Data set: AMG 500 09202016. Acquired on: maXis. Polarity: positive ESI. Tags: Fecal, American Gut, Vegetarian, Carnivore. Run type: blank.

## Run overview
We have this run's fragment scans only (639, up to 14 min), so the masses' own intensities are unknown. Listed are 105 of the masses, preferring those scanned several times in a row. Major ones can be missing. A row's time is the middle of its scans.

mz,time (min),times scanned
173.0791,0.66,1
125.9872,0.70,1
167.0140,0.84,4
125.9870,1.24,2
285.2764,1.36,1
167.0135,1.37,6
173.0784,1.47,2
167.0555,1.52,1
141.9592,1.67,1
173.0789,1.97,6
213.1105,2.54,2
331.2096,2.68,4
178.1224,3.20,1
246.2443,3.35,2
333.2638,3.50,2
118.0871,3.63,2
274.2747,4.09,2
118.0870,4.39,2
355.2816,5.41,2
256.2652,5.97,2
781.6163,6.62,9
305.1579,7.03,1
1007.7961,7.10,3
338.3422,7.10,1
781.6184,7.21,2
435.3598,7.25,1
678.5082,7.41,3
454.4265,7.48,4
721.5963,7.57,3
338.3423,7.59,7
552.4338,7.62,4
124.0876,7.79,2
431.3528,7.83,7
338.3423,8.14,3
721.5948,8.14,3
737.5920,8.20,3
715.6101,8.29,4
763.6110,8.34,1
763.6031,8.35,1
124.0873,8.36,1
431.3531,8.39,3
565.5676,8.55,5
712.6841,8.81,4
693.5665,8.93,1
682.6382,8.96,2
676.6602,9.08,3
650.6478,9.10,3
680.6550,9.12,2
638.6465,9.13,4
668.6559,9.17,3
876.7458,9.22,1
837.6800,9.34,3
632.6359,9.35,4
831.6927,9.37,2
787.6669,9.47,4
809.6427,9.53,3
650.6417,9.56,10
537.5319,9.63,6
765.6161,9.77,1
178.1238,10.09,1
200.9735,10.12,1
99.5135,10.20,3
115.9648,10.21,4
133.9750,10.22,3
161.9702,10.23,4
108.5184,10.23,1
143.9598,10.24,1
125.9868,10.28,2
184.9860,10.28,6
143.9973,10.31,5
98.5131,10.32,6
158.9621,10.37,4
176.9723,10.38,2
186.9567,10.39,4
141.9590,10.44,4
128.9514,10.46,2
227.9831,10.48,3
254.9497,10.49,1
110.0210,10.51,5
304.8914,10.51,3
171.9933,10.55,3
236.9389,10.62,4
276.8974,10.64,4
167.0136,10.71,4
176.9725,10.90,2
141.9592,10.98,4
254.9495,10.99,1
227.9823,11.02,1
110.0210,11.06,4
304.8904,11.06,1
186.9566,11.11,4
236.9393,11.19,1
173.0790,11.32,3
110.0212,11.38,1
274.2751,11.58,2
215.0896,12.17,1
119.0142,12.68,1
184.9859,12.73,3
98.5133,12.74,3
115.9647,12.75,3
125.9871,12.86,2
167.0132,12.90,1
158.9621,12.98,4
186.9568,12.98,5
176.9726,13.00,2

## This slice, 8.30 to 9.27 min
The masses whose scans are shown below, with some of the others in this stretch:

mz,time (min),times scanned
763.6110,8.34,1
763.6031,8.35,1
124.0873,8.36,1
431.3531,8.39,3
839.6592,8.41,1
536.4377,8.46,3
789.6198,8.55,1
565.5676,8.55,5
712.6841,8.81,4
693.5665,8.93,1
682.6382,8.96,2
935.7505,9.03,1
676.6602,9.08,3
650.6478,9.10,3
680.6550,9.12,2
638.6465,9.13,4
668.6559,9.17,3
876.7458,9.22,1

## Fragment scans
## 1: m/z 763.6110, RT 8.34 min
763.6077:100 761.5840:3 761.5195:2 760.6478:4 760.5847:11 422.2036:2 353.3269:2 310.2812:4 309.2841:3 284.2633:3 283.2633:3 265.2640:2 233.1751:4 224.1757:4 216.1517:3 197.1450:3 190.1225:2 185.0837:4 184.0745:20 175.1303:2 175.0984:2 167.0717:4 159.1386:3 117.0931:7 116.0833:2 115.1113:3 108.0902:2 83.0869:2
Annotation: Not annotated.

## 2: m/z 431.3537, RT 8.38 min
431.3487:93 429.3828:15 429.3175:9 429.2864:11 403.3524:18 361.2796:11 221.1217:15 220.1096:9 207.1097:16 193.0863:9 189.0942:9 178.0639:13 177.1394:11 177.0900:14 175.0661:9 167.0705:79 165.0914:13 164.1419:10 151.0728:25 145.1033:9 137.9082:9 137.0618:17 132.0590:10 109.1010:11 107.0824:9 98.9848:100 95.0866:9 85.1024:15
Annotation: Best ion formula, uncertain: C28H47O3+. This scan alone may not settle the call.

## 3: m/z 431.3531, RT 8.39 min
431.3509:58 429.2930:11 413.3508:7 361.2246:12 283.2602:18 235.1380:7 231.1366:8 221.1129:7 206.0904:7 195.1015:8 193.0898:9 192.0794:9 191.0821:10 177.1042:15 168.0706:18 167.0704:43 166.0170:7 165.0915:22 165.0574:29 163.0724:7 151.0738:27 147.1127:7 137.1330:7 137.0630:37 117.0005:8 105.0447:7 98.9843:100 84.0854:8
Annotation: Best ion formula, uncertain: C28H47O3+. This scan alone may not settle the call. Some main peaks are unassigned, so the spectrum may be mixed.

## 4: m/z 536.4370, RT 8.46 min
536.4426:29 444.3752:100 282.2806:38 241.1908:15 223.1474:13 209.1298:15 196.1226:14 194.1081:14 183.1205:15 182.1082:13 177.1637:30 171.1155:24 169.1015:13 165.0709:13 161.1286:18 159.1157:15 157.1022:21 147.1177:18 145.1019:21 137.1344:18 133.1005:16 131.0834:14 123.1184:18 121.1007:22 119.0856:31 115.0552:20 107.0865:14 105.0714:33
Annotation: No annotation.

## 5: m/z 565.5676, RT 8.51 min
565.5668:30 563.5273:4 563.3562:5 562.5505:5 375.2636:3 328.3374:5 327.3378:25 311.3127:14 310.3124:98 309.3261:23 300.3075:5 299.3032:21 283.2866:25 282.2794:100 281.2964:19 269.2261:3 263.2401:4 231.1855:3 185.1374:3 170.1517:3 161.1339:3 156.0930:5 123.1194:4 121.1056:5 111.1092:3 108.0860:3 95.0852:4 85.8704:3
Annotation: Best ion formula, uncertain: C36H73N2O2+. This scan alone may not settle the call.
Peak formulas, by exact mass: m/z 281.2964 C18H37N2+; m/z 282.2794 C18H36NO+; m/z 309.3261 C20H41N2+; m/z 327.3378 C20H43N2O+; m/z 565.5668 C36H73N2O2+ precursor
Structure candidates for C36H72N2O2 [M+H]+, most likely first: N-[2-(hexadecanoylamino)ethyl]octadecanamide, CCCCCCCCCCCCCCCCCC(=O)NCCNC(=O)CCCCCCCCCCCCCCC, p=0.13; N-[4-(hexadecanoylamino)butyl]hexadecanamide, CCCCCCCCCCCCCCCC(=O)NCCCCNC(=O)CCCCCCCCCCCCCCC, p=0.09; not listed, p=0.78

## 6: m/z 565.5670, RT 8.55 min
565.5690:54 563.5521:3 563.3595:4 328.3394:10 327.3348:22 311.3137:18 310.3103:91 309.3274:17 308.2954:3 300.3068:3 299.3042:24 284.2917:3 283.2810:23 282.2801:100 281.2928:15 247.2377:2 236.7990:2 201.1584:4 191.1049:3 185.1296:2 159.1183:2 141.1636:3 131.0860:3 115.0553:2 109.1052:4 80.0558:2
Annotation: Likely N-[2-(hexadecanoylamino)ethyl]octadecanamide, CCCCCCCCCCCCCCCCCC(=O)NCCNC(=O)CCCCCCCCCCCCCCC or a close isomer (C36H72N2O2, [M+H]+).
Peak formulas, by exact mass: m/z 201.1584 C10H21N2O2+; m/z 281.2928 C18H37N2+; m/z 282.2801 C18H36NO+; m/z 299.3042 C18H39N2O+; m/z 309.3274 C20H41N2+; m/z 310.3103 C20H40NO+; m/z 327.3348 C20H43N2O+; m/z 565.5690 C36H73N2O2+ precursor

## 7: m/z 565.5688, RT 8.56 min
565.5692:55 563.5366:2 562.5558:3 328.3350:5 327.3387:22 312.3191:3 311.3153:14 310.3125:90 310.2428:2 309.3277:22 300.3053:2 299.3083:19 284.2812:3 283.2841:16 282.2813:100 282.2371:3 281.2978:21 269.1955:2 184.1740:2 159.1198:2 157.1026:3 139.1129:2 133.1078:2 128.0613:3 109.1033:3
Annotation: Best ion formula, uncertain: C36H73N2O2+. This scan alone may not settle the call.

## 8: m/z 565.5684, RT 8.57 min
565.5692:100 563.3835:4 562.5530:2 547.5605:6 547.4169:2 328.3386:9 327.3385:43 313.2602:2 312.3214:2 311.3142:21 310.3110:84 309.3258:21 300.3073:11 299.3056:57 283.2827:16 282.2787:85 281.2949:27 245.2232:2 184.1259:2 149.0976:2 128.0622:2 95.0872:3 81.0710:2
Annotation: Likely N-[2-(hexadecanoylamino)ethyl]octadecanamide, CCCCCCCCCCCCCCCCCC(=O)NCCNC(=O)CCCCCCCCCCCCCCC or a close isomer (C36H72N2O2, [M+H]+).
Peak formulas, by exact mass: m/z 281.2949 C18H37N2+; m/z 282.2787 C18H36NO+; m/z 299.3056 C18H39N2O+; m/z 309.3258 C20H41N2+; m/z 310.3110 C20H40NO+; m/z 327.3385 C20H43N2O+; m/z 565.5692 C36H73N2O2+ precursor

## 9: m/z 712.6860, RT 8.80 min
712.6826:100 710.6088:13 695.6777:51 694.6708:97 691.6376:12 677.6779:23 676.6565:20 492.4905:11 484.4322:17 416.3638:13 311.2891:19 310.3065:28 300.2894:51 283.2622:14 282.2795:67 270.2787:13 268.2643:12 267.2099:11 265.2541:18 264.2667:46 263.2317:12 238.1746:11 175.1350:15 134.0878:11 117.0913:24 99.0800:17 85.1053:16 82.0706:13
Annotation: Tentatively the lipid Cer 44:0;O4 (C44H89NO5, [M+H]+). This scan alone may not settle the call.
Peak formulas, by exact mass: m/z 99.0800 C6H11O+; m/z 117.0913 C6H13O2+; m/z 175.1350 C12H17N+•; m/z 264.2667 C18H34N+; m/z 267.2099 C20H27+; m/z 268.2643 C17H34NO+; m/z 270.2787 C17H36NO+; m/z 282.2795 C18H36NO+; m/z 283.2622 C18H35O2+; m/z 300.2894 C18H38NO2+; m/z 484.4322 C29H58NO4+; m/z 676.6565 C44H86NO3+ (loss of 2 H2O); m/z 694.6708 C44H88NO4+ (loss of H2O); m/z 712.6826 C44H90NO5+ precursor

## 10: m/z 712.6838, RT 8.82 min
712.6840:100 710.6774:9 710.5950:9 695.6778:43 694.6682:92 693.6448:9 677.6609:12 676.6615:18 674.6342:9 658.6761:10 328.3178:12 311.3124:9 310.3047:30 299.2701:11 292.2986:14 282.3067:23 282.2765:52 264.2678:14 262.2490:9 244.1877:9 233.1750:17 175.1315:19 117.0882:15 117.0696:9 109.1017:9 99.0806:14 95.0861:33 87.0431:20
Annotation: Tentatively the lipid Cer 44:0;O4 (C44H89NO5, [M+H]+).
Peak formulas, by exact mass: m/z 87.0431 C4H7O2+; m/z 95.0861 C7H11+; m/z 99.0806 C6H11O+; m/z 109.1017 C8H13+; m/z 117.0696 C9H9+; m/z 175.1315 C9H19O3+; m/z 233.1750 C12H25O4+; m/z 264.2678 C18H34N+; m/z 292.2986 C20H38N+; m/z 676.6615 C44H86NO3+ (loss of 2 H2O); m/z 694.6682 C44H88NO4+ (loss of H2O)

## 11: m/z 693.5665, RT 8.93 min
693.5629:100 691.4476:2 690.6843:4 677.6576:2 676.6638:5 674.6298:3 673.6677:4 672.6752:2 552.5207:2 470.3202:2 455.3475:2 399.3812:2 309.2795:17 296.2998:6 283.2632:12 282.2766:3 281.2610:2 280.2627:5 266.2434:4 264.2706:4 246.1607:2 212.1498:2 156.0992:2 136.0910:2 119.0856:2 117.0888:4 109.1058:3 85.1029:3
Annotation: Not annotated.

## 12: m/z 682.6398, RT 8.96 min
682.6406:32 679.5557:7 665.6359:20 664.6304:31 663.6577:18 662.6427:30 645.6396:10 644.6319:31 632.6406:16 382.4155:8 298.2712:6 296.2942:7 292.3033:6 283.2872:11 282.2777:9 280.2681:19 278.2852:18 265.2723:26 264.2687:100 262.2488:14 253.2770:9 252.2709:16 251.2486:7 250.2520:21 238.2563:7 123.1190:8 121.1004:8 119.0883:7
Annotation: Mass differences fit H2O to 664.6304.

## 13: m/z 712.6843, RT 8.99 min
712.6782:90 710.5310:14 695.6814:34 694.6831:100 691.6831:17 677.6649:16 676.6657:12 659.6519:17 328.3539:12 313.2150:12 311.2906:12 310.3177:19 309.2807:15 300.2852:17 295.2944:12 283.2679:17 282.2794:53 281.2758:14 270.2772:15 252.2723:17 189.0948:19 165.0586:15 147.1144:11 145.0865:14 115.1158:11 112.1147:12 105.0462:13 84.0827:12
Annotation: Best ion formula, uncertain: C44H90NO5+. This scan alone may not settle the call.

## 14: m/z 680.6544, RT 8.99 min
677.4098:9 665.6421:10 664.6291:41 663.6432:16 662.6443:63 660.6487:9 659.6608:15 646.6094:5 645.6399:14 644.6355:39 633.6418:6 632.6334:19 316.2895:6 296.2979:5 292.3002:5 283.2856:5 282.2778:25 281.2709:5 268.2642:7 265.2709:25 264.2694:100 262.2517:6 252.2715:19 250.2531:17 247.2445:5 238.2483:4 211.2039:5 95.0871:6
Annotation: Ion C43H86NO4+, likely [M+H]+ of C43H85NO4; structure open. Class: Sphingolipids.
Peak formulas, by exact mass: m/z 250.2531 C17H32N+; m/z 262.2517 C18H32N+; m/z 264.2694 C18H34N+; m/z 268.2642 C17H34NO+; m/z 282.2778 C18H36NO+; m/z 292.3002 C20H38N+; m/z 632.6334 C42H82NO2+ (loss of CH4O2); m/z 644.6355 C43H82NO2+ (loss of 2 H2O); m/z 646.6094 C42H80NO3+; m/z 662.6443 C43H84NO3+ (loss of H2O)

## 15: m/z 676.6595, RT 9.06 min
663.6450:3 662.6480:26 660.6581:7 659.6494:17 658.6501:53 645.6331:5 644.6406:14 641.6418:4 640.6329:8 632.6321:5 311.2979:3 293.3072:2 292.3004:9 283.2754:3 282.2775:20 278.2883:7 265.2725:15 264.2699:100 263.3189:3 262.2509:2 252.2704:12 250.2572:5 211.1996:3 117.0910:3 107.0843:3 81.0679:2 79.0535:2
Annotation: Fragments are those of a ceramide. Mass fits Cer 18:1;O2/26:1, C44H85NO3, as [M+H]+.
Peak formulas, by exact mass: m/z 264.2699 C18H34N+; m/z 282.2775 C18H36NO+; m/z 292.3004 C20H38N+; m/z 632.6321 C42H82NO2+ (loss of C2H4O); m/z 658.6501 C44H84NO2+ (loss of H2O); m/z 662.6480 C43H84NO3+ (loss of CH2)

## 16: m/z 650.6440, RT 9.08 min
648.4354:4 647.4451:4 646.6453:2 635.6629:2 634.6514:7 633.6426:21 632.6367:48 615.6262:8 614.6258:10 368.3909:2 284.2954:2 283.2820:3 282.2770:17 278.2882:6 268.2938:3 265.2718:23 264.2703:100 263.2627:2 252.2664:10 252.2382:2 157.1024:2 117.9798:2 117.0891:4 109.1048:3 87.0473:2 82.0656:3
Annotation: The fragments point to ceramide: Cer 18:1;O2/24:0, C42H83NO3, [M+H]+.
Peak formulas, by exact mass: m/z 282.2770 C18H36NO+; m/z 614.6258 C42H80NO+ (loss of 2 H2O); m/z 632.6367 C42H82NO2+ (loss of H2O)

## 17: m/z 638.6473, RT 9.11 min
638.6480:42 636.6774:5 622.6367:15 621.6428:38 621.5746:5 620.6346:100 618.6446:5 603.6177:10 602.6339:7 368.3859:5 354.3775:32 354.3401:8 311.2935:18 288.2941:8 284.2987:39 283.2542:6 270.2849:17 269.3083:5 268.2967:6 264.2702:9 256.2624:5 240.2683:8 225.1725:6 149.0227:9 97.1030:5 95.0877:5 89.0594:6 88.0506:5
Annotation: Ion C41H84NO3+, likely [M+H]+ of C41H83NO3; structure open. Class: Sphingolipids.
Peak formulas, by exact mass: m/z 240.2683 C16H34N+; m/z 256.2624 C16H34NO+; m/z 311.2935 C20H39O2+; m/z 368.3859 C24H50NO+; m/z 620.6346 C41H82NO2+ (loss of H2O); m/z 638.6480 C41H84NO3+ precursor

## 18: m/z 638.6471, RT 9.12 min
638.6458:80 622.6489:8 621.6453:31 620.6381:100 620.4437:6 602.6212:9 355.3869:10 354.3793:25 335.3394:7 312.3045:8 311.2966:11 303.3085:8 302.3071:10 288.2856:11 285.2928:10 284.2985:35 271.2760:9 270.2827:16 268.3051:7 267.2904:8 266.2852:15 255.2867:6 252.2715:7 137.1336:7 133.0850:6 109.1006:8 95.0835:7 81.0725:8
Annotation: Composition C41H84NO3+; not identified further. This scan alone may not settle the call.

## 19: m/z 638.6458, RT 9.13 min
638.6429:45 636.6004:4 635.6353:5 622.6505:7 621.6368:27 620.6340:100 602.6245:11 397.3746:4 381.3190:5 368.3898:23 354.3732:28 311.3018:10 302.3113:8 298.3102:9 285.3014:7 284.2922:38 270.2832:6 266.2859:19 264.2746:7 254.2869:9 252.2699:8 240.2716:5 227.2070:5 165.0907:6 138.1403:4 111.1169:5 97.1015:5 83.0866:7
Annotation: Tentatively the lipid Cer 41:0;O2 (C41H83NO3, [M+H]+).
Peak formulas, by exact mass: m/z 97.1015 C7H13+; m/z 111.1169 C8H15+; m/z 298.3102 C19H40NO+; m/z 354.3732 C23H48NO+; m/z 368.3898 C24H50NO+; m/z 602.6245 C41H80NO+ (loss of 2 H2O); m/z 620.6340 C41H82NO2+ (loss of H2O); m/z 638.6429 C41H84NO3+ precursor

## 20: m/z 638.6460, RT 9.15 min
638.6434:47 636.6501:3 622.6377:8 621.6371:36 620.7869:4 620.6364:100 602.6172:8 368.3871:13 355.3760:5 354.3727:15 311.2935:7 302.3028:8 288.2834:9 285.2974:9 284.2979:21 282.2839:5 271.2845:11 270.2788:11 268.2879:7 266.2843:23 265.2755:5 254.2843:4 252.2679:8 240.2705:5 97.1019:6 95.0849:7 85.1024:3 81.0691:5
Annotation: Probably Cer 41:0;O2, C41H83NO3, as [M+H]+. This scan alone may not settle the call.
Peak formulas, by exact mass: m/z 81.0691 C6H9+; m/z 95.0849 C7H11+; m/z 97.1019 C7H13+; m/z 252.2679 C17H34N+; m/z 254.2843 C17H36N+; m/z 266.2843 C18H36N+; m/z 270.2788 C17H36NO+; m/z 311.2935 C20H39O2+; m/z 354.3727 C23H48NO+; m/z 368.3871 C24H50NO+; m/z 620.6364 C41H82NO2+ (loss of H2O); m/z 638.6434 C41H84NO3+ precursor

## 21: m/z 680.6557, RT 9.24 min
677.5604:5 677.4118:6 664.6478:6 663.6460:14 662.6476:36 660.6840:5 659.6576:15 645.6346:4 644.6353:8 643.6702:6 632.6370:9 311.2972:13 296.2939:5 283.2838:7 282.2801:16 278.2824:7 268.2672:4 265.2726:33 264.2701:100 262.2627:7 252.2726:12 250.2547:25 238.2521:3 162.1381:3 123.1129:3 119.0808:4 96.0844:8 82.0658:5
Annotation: Mass differences fit H2O to 662.6476.

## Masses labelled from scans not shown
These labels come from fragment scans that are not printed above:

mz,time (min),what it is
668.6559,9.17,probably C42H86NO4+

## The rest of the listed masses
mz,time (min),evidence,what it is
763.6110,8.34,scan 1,no label
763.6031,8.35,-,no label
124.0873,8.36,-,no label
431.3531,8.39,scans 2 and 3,tentatively C28H47O3+
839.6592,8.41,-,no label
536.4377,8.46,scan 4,no label
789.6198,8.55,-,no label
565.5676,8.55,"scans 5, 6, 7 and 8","likely N-[2-(hexadecanoylamino)ethyl]octadecanamide or an isomer, C36H72N2O2 [M+H]+, usually a lab contaminant"
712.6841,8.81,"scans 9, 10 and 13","tentatively Cer 44:0;O4, C44H89NO5 [M+H]+"
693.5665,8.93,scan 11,no label
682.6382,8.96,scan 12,no label
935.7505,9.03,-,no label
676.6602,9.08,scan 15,"Cer 18:1;O2/26:1, C44H85NO3 [M+H]+"
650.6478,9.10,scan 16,"Cer 18:1;O2/24:0, C42H83NO3 [M+H]+"
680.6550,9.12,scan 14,probably C43H85NO4 [M+H]+
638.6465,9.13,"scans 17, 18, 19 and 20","likely Cer 41:0;O2, C41H83NO3 [M+H]+"
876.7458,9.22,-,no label